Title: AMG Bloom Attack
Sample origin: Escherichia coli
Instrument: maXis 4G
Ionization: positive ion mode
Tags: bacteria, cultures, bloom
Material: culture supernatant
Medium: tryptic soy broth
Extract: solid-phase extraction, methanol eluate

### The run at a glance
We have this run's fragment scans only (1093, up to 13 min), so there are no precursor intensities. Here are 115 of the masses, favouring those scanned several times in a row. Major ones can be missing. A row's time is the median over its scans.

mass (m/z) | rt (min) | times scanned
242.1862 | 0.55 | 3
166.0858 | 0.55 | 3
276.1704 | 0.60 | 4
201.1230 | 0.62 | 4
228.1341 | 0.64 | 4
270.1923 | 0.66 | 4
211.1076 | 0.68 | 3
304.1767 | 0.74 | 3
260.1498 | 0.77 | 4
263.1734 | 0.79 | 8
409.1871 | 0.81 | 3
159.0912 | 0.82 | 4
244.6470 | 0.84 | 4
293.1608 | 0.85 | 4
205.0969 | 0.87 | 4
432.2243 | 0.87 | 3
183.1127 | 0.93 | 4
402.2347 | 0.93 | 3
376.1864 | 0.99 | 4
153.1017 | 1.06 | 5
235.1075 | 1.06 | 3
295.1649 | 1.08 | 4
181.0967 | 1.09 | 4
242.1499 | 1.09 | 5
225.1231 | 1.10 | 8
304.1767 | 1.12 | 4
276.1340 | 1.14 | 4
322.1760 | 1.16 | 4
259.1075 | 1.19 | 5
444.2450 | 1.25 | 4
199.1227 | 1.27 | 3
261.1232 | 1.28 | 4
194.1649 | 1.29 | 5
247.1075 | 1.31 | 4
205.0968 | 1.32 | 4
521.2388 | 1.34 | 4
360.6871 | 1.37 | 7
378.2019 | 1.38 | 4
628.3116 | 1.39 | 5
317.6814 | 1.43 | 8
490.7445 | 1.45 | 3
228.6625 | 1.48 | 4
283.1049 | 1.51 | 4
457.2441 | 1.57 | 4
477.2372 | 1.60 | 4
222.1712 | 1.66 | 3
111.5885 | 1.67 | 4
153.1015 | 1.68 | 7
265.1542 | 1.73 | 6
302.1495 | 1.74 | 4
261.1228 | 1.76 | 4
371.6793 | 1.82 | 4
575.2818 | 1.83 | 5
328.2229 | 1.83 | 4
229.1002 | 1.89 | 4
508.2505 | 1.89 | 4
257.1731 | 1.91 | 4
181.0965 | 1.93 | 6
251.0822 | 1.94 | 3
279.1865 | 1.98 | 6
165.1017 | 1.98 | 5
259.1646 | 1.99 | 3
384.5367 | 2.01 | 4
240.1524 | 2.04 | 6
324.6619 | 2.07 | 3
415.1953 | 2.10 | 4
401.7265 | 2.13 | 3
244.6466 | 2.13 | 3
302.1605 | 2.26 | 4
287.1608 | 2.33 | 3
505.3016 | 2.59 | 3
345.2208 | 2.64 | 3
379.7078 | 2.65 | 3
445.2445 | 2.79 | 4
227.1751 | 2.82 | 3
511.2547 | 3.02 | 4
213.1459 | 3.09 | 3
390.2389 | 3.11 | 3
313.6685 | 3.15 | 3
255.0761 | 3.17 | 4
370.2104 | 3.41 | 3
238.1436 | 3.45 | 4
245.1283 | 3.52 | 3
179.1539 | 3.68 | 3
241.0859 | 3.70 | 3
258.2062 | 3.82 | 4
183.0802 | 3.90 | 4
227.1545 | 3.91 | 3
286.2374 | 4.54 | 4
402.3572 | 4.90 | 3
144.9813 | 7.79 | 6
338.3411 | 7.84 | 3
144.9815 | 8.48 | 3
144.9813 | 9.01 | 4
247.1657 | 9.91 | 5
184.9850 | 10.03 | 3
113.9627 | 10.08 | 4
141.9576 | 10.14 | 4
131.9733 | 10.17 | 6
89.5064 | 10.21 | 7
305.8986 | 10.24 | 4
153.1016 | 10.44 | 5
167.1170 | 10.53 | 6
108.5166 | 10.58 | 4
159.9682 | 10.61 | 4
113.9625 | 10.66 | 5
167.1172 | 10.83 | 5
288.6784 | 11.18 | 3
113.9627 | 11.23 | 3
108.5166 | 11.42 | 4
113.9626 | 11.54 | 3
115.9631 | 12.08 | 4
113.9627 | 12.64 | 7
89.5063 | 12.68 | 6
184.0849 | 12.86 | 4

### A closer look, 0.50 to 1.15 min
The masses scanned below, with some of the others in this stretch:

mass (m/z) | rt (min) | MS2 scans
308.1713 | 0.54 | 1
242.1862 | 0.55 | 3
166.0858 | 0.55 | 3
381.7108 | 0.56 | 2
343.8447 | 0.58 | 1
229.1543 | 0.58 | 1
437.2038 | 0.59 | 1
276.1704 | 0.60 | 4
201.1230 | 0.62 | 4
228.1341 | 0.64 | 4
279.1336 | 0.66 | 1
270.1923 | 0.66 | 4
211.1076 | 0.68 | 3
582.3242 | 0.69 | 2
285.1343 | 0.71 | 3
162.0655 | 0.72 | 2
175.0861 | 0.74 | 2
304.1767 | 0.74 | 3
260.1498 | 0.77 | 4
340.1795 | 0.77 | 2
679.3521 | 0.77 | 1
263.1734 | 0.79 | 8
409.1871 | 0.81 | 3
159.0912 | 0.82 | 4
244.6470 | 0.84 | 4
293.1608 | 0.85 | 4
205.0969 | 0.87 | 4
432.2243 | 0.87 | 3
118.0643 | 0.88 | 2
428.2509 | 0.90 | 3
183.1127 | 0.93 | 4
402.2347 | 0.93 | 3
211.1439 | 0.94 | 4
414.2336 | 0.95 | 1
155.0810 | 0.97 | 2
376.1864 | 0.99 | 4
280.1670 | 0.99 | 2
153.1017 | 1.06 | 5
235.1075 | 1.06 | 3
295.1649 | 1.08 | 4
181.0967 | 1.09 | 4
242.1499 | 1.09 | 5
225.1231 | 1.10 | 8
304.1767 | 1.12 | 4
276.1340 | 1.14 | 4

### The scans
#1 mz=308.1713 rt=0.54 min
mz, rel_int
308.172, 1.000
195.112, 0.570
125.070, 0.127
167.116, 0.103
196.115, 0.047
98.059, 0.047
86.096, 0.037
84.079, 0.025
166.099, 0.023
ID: Likely formula C14H21N5O3 ([M+H]+, ion C14H22N5O3+).
Peak formulas, by exact mass: 308.172 precursor; 195.112 C10H15N2O2+; 167.116 C9H15N2O+; 125.070 C6H9N2O+; 98.059 C5H8NO+; 86.096 C5H12N+; 84.079 C5H10N+

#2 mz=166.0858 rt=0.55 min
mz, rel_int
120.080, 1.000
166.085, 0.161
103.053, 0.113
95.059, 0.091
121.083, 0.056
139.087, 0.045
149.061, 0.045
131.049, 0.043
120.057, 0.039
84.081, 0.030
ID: [M+H]+ of C9H11NO2; best candidate, uncertain: Phenylalanine, NC(Cc1ccccc1)C(=O)O. Class: Carboxylic acids and derivatives.
Peak formulas, by exact mass: 166.085 precursor; 149.061 C9H9O2+; 131.049 C9H7O+; 120.080 C8H10N+; 103.053 C8H7+
Structure candidates for C9H11NO2 [M+H]+, most likely first: Phenylalanine, NC(Cc1ccccc1)C(=O)O (0.66); other (0.34)

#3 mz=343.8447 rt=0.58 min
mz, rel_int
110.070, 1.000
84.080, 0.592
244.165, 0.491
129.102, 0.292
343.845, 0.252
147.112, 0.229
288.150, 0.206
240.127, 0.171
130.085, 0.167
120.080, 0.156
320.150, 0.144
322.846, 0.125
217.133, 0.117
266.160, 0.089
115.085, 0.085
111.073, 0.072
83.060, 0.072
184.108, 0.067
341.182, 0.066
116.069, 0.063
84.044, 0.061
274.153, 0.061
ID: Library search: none. Formula: undetermined. By mass alone: 116.069 C5H10NO2+, 115.085 C5H11N2O+, 84.080 C5H10N+. Commonly read as 84.080 (lysine or pipecolate immonium), though other structures fit.

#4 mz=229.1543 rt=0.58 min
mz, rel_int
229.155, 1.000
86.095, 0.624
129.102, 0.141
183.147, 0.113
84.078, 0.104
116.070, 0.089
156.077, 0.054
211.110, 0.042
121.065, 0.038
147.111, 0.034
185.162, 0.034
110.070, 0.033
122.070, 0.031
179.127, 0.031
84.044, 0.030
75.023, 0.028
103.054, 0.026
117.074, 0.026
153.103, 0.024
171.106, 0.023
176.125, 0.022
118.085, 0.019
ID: Likely formula C11H20N2O3 ([M+H]+, ion C11H21N2O3+). Class: Carboxylic acids and derivatives.
Peak formulas, by exact mass: 229.155 precursor; 183.147 C10H19N2O+; 147.111 C6H15N2O2+; 129.102 C6H13N2O+; 121.065 C8H9O+; 116.070 C5H10NO2+; 103.054 C8H7+; 86.095 C5H12N+; 84.044 C4H6NO+

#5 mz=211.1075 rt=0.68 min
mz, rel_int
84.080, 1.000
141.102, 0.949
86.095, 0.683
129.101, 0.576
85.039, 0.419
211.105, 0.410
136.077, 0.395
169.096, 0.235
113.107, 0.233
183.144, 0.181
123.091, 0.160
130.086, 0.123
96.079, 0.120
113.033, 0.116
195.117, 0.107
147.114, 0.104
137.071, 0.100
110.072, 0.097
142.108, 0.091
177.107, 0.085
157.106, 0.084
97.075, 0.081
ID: Ion formula probably C10H15N2O3+.
Peak formulas, by exact mass: 211.105 precursor; 169.096 C8H13N2O2+; 141.102 C7H13N2O+; 137.071 C7H9N2O+; 130.086 C6H12NO2+; 129.101 C6H13N2O+; 123.091 C7H11N2+; 113.107 C6H13N2+; 113.033 C4H5N2O2+; 97.075 C5H9N2+; 86.095 C5H12N+; 85.039 C3H5N2O+; 84.080 C5H10N+

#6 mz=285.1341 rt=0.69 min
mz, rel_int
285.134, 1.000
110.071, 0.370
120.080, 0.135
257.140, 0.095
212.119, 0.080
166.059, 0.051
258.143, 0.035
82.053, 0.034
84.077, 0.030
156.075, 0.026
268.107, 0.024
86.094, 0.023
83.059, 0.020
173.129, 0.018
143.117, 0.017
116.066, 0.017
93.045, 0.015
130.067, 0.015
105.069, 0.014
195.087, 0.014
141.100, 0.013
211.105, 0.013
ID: Tentatively CYCLO(-HIS-PHE), O=C1NC(Cc2cnc[nH]2)C(=O)NC1Cc1ccccc1 or a related isomer (C15H16N4O2, [M+H]+). Class: Carboxylic acids and derivatives.
Peak formulas, by exact mass: 285.134 precursor; 268.107 C15H14N3O2+; 257.140 C14H17N4O+; 166.059 C7H8N3O2+; 156.075 C6H10N3O2+; 120.080 C8H10N+; 110.071 C5H8N3+; 93.045 C5H5N2+; 83.059 C4H7N2+

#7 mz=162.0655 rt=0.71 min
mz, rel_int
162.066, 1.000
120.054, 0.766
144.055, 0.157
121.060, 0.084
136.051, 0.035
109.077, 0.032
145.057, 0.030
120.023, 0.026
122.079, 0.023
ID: Likely formula C8H7N3O ([M+H]+, ion C8H8N3O+). A better scan would help confirm this.
Peak formulas, by exact mass: 162.066 precursor; 144.055 C8H6N3+; 136.051 C6H6N3O+; 120.054 C6H6N3+
Structure candidates for C8H7N3O [M+H]+, most likely first: 4-Acetylimidazo[4,5-c]pyridine, CC(=O)c1nccc2nc[nH]c12 (0.17); 1-(7H-pyrrolo[2,3-d]pyrimidin-4-yl)ethanone, CC(=O)c1ncnc2[nH]ccc12 (0.03); other (0.80)

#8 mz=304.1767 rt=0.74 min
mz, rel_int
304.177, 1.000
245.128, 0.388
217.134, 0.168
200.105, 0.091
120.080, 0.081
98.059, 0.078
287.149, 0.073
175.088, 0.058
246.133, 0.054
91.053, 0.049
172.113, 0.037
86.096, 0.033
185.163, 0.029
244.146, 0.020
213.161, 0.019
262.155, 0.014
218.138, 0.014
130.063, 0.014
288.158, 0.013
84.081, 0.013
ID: Likely N=C(N)NCCCC1NC(=O)C(Cc2ccccc2)NC1=O or a close isomer (C15H21N5O2, [M+H]+). Class: Carboxylic acids and derivatives.
Peak formulas, by exact mass: 304.177 precursor; 287.149 C15H19N4O2+; 245.128 C14H17N2O2+; 244.146 C14H18N3O+; 217.134 C13H17N2O+; 175.088 C10H11N2O+; 172.113 C12H14N+; 120.080 C8H10N+; 98.059 C5H8NO+; 91.053 C7H7+; 86.096 C5H12N+

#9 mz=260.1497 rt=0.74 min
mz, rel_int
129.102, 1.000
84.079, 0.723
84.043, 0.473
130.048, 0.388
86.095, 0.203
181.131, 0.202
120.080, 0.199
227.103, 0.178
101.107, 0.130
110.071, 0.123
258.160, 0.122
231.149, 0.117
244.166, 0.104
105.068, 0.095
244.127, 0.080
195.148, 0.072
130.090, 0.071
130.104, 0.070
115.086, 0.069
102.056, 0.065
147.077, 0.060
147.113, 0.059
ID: Ion formula probably C12H22NO5+. The call may need more than this one scan.
Peak formulas, by exact mass: 130.048 C5H8NO3+; 120.080 C8H10N+; 105.068 C8H9+; 102.056 C4H8NO2+; 86.095 C5H12N+; 84.079 C5H10N+; 84.043 C4H6NO+

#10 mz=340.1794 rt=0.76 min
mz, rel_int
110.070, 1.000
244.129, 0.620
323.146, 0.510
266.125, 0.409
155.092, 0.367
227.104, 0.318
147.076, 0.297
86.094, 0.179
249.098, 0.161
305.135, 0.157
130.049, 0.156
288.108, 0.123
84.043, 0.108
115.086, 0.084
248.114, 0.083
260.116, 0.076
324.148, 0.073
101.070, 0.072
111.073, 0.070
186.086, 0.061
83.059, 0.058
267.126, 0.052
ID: Ion formula probably C18H22N5O2+. A better scan would help confirm this.
Peak formulas, by exact mass: 323.146 C18H19N4O2+; 248.114 C11H14N5O2+; 155.092 C6H11N4O+; 115.086 C5H11N2O+; 110.070 C5H8N3+; 101.070 C4H9N2O+; 84.043 C4H6NO+; 83.059 C4H7N2+
Structure candidates for C18H21N5O2 [M+H]+, most likely first: Alogliptin, Cn1c(=O)cc(N2CCCC(N)C2)n(Cc2ccccc2C#N)c1=O (0.28); other (0.72)

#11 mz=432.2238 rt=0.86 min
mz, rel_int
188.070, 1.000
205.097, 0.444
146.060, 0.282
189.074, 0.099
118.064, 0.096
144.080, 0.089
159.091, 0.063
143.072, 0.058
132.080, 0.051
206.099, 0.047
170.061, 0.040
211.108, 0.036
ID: Tentatively CC(C)CC(NC(=O)C(N)CC(N)=O)C(=O)NC(Cc1c[nH]c2ccccc12)C(=O)O or a related isomer (C21H29N5O5, [M+H]+). Class: Polypeptides.
Peak formulas, by exact mass: 205.097 C11H13N2O2+; 188.070 C11H10NO2+; 159.091 C10H11N2+; 146.060 C9H8NO+; 144.080 C10H10N+; 132.080 C9H10N+; 118.064 C8H8N+
Structure candidates for C21H29N5O5 [M+H]+, most likely first: CC(C)CC(NC(=O)C(N)CC(N)=O)C(=O)NC(Cc1c[nH]c2ccccc12)C(=O)O (0.23); CCC(C)C(NC(=O)C(N)CC(N)=O)C(=O)NC(Cc1c[nH]c2ccccc12)C(=O)O (0.07); other (0.70)

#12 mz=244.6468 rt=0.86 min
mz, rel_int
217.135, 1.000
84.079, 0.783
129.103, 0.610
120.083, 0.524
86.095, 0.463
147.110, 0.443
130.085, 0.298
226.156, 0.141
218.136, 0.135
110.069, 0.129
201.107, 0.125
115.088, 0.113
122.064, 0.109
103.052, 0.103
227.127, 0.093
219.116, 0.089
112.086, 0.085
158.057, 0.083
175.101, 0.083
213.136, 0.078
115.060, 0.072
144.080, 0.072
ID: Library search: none. Formula: undetermined.

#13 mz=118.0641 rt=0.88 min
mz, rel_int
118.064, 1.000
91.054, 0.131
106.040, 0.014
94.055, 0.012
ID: Ion formula probably C8H8N+.
Peak formulas, by exact mass: 118.064 precursor; 91.054 C7H7+

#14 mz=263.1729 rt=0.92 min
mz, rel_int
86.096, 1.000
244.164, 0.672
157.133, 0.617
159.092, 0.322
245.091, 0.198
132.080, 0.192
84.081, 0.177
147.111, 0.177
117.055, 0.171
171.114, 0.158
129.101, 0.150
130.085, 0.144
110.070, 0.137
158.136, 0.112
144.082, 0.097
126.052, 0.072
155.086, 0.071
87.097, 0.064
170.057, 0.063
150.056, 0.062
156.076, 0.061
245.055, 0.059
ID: Ion formula probably C15H23N2O2+. A better scan would help confirm this.
Peak formulas, by exact mass: 159.092 C10H11N2+; 157.133 C8H17N2O+; 155.086 C12H11+; 150.056 C8H8NO2+; 147.111 C6H15N2O2+; 144.082 C10H10N+; 132.080 C9H10N+; 130.085 C6H12NO2+; 129.101 C6H13N2O+; 86.096 C5H12N+; 84.081 C5H10N+

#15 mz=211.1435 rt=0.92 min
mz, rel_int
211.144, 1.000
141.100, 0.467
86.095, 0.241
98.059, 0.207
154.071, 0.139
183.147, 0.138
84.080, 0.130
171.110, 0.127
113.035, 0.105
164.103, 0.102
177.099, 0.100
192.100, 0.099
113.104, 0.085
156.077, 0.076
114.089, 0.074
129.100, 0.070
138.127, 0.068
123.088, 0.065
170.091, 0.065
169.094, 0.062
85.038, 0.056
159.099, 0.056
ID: Ion formula probably C11H19N2O2+.

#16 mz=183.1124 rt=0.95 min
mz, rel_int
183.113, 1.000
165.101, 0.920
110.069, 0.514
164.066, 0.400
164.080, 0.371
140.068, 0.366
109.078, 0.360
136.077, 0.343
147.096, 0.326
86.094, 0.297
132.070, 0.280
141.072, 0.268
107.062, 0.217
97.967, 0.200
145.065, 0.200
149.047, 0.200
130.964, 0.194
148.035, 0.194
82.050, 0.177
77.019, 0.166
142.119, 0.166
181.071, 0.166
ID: Ion formula probably C9H15N2O2+.

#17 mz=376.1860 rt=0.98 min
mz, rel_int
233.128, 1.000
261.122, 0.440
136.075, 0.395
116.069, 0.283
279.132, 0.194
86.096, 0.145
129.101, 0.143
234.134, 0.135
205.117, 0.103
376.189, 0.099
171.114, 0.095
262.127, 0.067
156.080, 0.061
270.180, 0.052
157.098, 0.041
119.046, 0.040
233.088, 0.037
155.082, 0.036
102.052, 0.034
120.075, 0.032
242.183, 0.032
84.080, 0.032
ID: Likely Pro-Tyr-Pro, O=C(NC(Cc1ccc(O)cc1)C(=O)N1CCCC1C(=O)O)C1CCCN1 or a close isomer (C19H25N3O5, [M+H]+).
Peak formulas, by exact mass: 376.189 precursor; 279.132 C14H19N2O4+; 261.122 C14H17N2O3+; 233.128 C13H17N2O2+; 205.117 C8H17N2O4+; 171.114 C8H15N2O2+; 157.098 C7H13N2O2+; 156.080 C11H10N+; 136.075 C8H10NO+; 129.101 C6H13N2O+; 119.046 C3H7N2O3+; 116.069 C5H10NO2+; 86.096 C5H12N+

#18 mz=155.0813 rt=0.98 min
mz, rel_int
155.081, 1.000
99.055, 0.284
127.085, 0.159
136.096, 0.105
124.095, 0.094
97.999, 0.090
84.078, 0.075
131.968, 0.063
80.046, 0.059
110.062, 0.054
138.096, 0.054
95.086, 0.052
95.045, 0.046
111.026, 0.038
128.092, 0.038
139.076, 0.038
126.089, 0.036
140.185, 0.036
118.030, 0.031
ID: Ion formula probably C7H11N2O2+.

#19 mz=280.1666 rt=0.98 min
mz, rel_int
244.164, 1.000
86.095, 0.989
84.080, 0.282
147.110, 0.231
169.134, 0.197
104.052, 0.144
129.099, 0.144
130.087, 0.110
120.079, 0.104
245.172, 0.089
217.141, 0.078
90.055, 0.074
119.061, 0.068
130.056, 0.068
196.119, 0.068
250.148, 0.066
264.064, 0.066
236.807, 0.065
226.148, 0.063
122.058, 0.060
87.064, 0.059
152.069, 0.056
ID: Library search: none. Candidate ion formulas, none certain: C14H22N3O3+ 0.28. By mass alone: 130.087 C6H12NO2+, 90.055 C3H8NO2+, 86.095 C5H12N+, 84.080 C5H10N+. Commonly read as 86.095 (leucine or isoleucine immonium), 84.080 (lysine or pipecolate immonium), though other structures fit.

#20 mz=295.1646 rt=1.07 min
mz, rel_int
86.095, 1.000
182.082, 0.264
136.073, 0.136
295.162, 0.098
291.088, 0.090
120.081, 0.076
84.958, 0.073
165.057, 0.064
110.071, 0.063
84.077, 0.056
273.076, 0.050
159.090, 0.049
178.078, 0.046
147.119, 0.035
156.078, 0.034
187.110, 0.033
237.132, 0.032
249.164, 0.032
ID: Tentatively H-Leu-Tyr-OH, CC(C)CC(N)C(=O)NC(Cc1ccc(O)cc1)C(=O)O or a related isomer (C15H22N2O4, [M+H]+). Class: Carboxylic acids and derivatives.
Peak formulas, by exact mass: 295.162 precursor; 182.082 C9H12NO3+; 120.081 C8H10N+; 86.095 C5H12N+

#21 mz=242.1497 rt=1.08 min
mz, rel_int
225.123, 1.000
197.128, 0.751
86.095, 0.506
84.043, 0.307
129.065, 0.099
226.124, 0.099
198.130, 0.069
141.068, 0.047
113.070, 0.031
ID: Tentatively CC(C)CC1NC(=O)C(CCC(N)=O)NC1=O or a related isomer (C11H19N3O3, [M+H]+).
Peak formulas, by exact mass: 225.123 C11H17N2O3+; 197.128 C10H17N2O2+; 129.065 C5H9N2O2+; 86.095 C5H12N+; 84.043 C4H6NO+

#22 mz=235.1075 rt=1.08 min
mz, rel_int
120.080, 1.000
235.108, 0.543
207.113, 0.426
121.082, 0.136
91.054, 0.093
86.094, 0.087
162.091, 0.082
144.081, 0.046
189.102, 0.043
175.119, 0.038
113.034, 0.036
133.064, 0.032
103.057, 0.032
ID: Likely CYCLO(-PHE-SER), O=C1NC(Cc2ccccc2)C(=O)NC1CO or a close isomer (C12H14N2O3, [M+H]+). Class: Carboxylic acids and derivatives.
Peak formulas, by exact mass: 235.108 precursor; 207.113 C11H15N2O2+; 189.102 C11H13N2O+; 162.091 C10H12NO+; 144.081 C10H10N+; 120.080 C8H10N+; 91.054 C7H7+

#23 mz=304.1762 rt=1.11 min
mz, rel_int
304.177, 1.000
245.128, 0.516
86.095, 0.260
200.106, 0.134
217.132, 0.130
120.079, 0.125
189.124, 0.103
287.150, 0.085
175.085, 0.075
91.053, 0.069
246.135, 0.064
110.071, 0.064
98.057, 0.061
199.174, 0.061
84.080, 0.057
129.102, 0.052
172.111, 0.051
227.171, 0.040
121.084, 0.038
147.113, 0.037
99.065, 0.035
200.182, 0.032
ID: Likely N=C(N)NCCCC1NC(=O)C(Cc2ccccc2)NC1=O or a close isomer (C15H21N5O2, [M+H]+). Class: Carboxylic acids and derivatives.
Peak formulas, by exact mass: 304.177 precursor; 287.150 C15H19N4O2+; 246.135 C12H16N5O+; 245.128 C14H17N2O2+; 217.132 C13H17N2O+; 200.106 C13H14NO+; 175.085 C10H11N2O+; 172.111 C12H14N+; 147.113 C6H15N2O2+; 129.102 C6H13N2O+; 120.079 C8H10N+; 110.071 C5H8N3+; 91.053 C7H7+; 86.095 C5H12N+; 84.080 C5H10N+

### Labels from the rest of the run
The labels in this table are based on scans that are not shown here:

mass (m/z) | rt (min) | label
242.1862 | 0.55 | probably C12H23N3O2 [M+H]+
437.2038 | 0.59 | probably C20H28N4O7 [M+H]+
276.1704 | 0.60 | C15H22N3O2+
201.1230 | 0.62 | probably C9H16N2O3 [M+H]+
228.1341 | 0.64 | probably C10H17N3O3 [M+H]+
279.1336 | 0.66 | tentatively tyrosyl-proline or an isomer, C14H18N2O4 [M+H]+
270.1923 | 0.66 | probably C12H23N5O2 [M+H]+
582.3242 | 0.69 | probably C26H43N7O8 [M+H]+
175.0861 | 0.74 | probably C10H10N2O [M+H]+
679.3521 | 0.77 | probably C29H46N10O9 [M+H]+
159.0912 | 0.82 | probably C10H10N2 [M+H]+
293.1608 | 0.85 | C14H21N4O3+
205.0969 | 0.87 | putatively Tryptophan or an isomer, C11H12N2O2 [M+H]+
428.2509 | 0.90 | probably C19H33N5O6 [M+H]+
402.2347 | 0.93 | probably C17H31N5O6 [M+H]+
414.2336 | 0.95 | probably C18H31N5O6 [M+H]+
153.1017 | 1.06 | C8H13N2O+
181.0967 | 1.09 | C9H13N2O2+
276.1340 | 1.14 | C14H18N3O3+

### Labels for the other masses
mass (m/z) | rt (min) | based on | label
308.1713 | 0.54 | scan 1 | probably C14H21N5O3 [M+H]+
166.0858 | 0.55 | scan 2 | tentatively Phenylalanine, C9H11NO2 [M+H]+
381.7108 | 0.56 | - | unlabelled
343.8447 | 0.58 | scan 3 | unlabelled
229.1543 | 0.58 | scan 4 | probably C11H20N2O3 [M+H]+
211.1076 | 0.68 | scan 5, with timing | probably [M+H-NH3]+ of the molecule that gives 228.1341 (C10H17N3O3)
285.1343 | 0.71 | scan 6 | tentatively CYCLO(-HIS-PHE) or an isomer, C15H16N4O2 [M+H]+
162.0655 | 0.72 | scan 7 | probably C8H7N3O [M+H]+
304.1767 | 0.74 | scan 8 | likely N=C(N)NCCCC1NC(=O)C(Cc2ccccc2)NC1=O or an isomer, C15H21N5O2 [M+H]+
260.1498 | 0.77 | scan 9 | tentatively C12H22NO5+
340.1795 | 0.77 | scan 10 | tentatively C18H22N5O2+
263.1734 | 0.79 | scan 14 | tentatively C15H23N2O2+
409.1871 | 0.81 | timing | probably [2M+H]+ of the molecule that gives 205.0969 (putatively Tryptophan or an isomer)
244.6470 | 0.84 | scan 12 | unlabelled
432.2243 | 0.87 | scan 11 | tentatively CC(C)CC(NC(=O)C(N)CC(N)=O)C(=O)NC(Cc1c[nH]c2ccccc12)C(=O)O or an isomer, C21H29N5O5 [M+H]+
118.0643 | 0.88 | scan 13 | tentatively C8H8N+
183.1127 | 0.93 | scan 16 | tentatively C9H15N2O2+
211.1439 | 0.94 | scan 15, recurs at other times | tentatively C11H19N2O2+ (perhaps background, or a peak's tail)
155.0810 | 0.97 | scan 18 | tentatively C7H11N2O2+
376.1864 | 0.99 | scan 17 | likely Pro-Tyr-Pro or an isomer, C19H25N3O5 [M+H]+
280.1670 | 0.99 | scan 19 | unlabelled
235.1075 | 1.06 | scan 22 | likely CYCLO(-PHE-SER) or an isomer, C12H14N2O3 [M+H]+
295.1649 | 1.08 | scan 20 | tentatively H-Leu-Tyr-OH or an isomer, C15H22N2O4 [M+H]+
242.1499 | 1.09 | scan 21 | tentatively CC(C)CC1NC(=O)C(CCC(N)=O)NC1=O or an isomer, C11H19N3O3 [M+H]+
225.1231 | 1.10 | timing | probably [M+H-NH3]+ of the molecule that gives 242.1499 (tentatively CC(C)CC1NC(=O)C(CCC(N)=O)NC1=O or an isomer)
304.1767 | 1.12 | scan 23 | likely N=C(N)NCCCC1NC(=O)C(Cc2ccccc2)NC1=O or an isomer, C15H21N5O2 [M+H]+

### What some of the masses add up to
- At 0.64 min, 2 masses probably come from one molecule, C10H17N3O3: 228.1341 [M+H]+ and 211.1076 [M+H-NH3]+.
- At 0.87 min, 2 masses probably come from one molecule, putatively Tryptophan or an isomer (C11H12N2O2): 205.0969 [M+H]+ and 409.1871 [2M+H]+.
- At 1.09 min, 2 masses probably come from one molecule, tentatively CC(C)CC1NC(=O)C(CCC(N)=O)NC1=O or an isomer (C11H19N3O3): 242.1499 [M+H]+ and 225.1231 [M+H-NH3]+.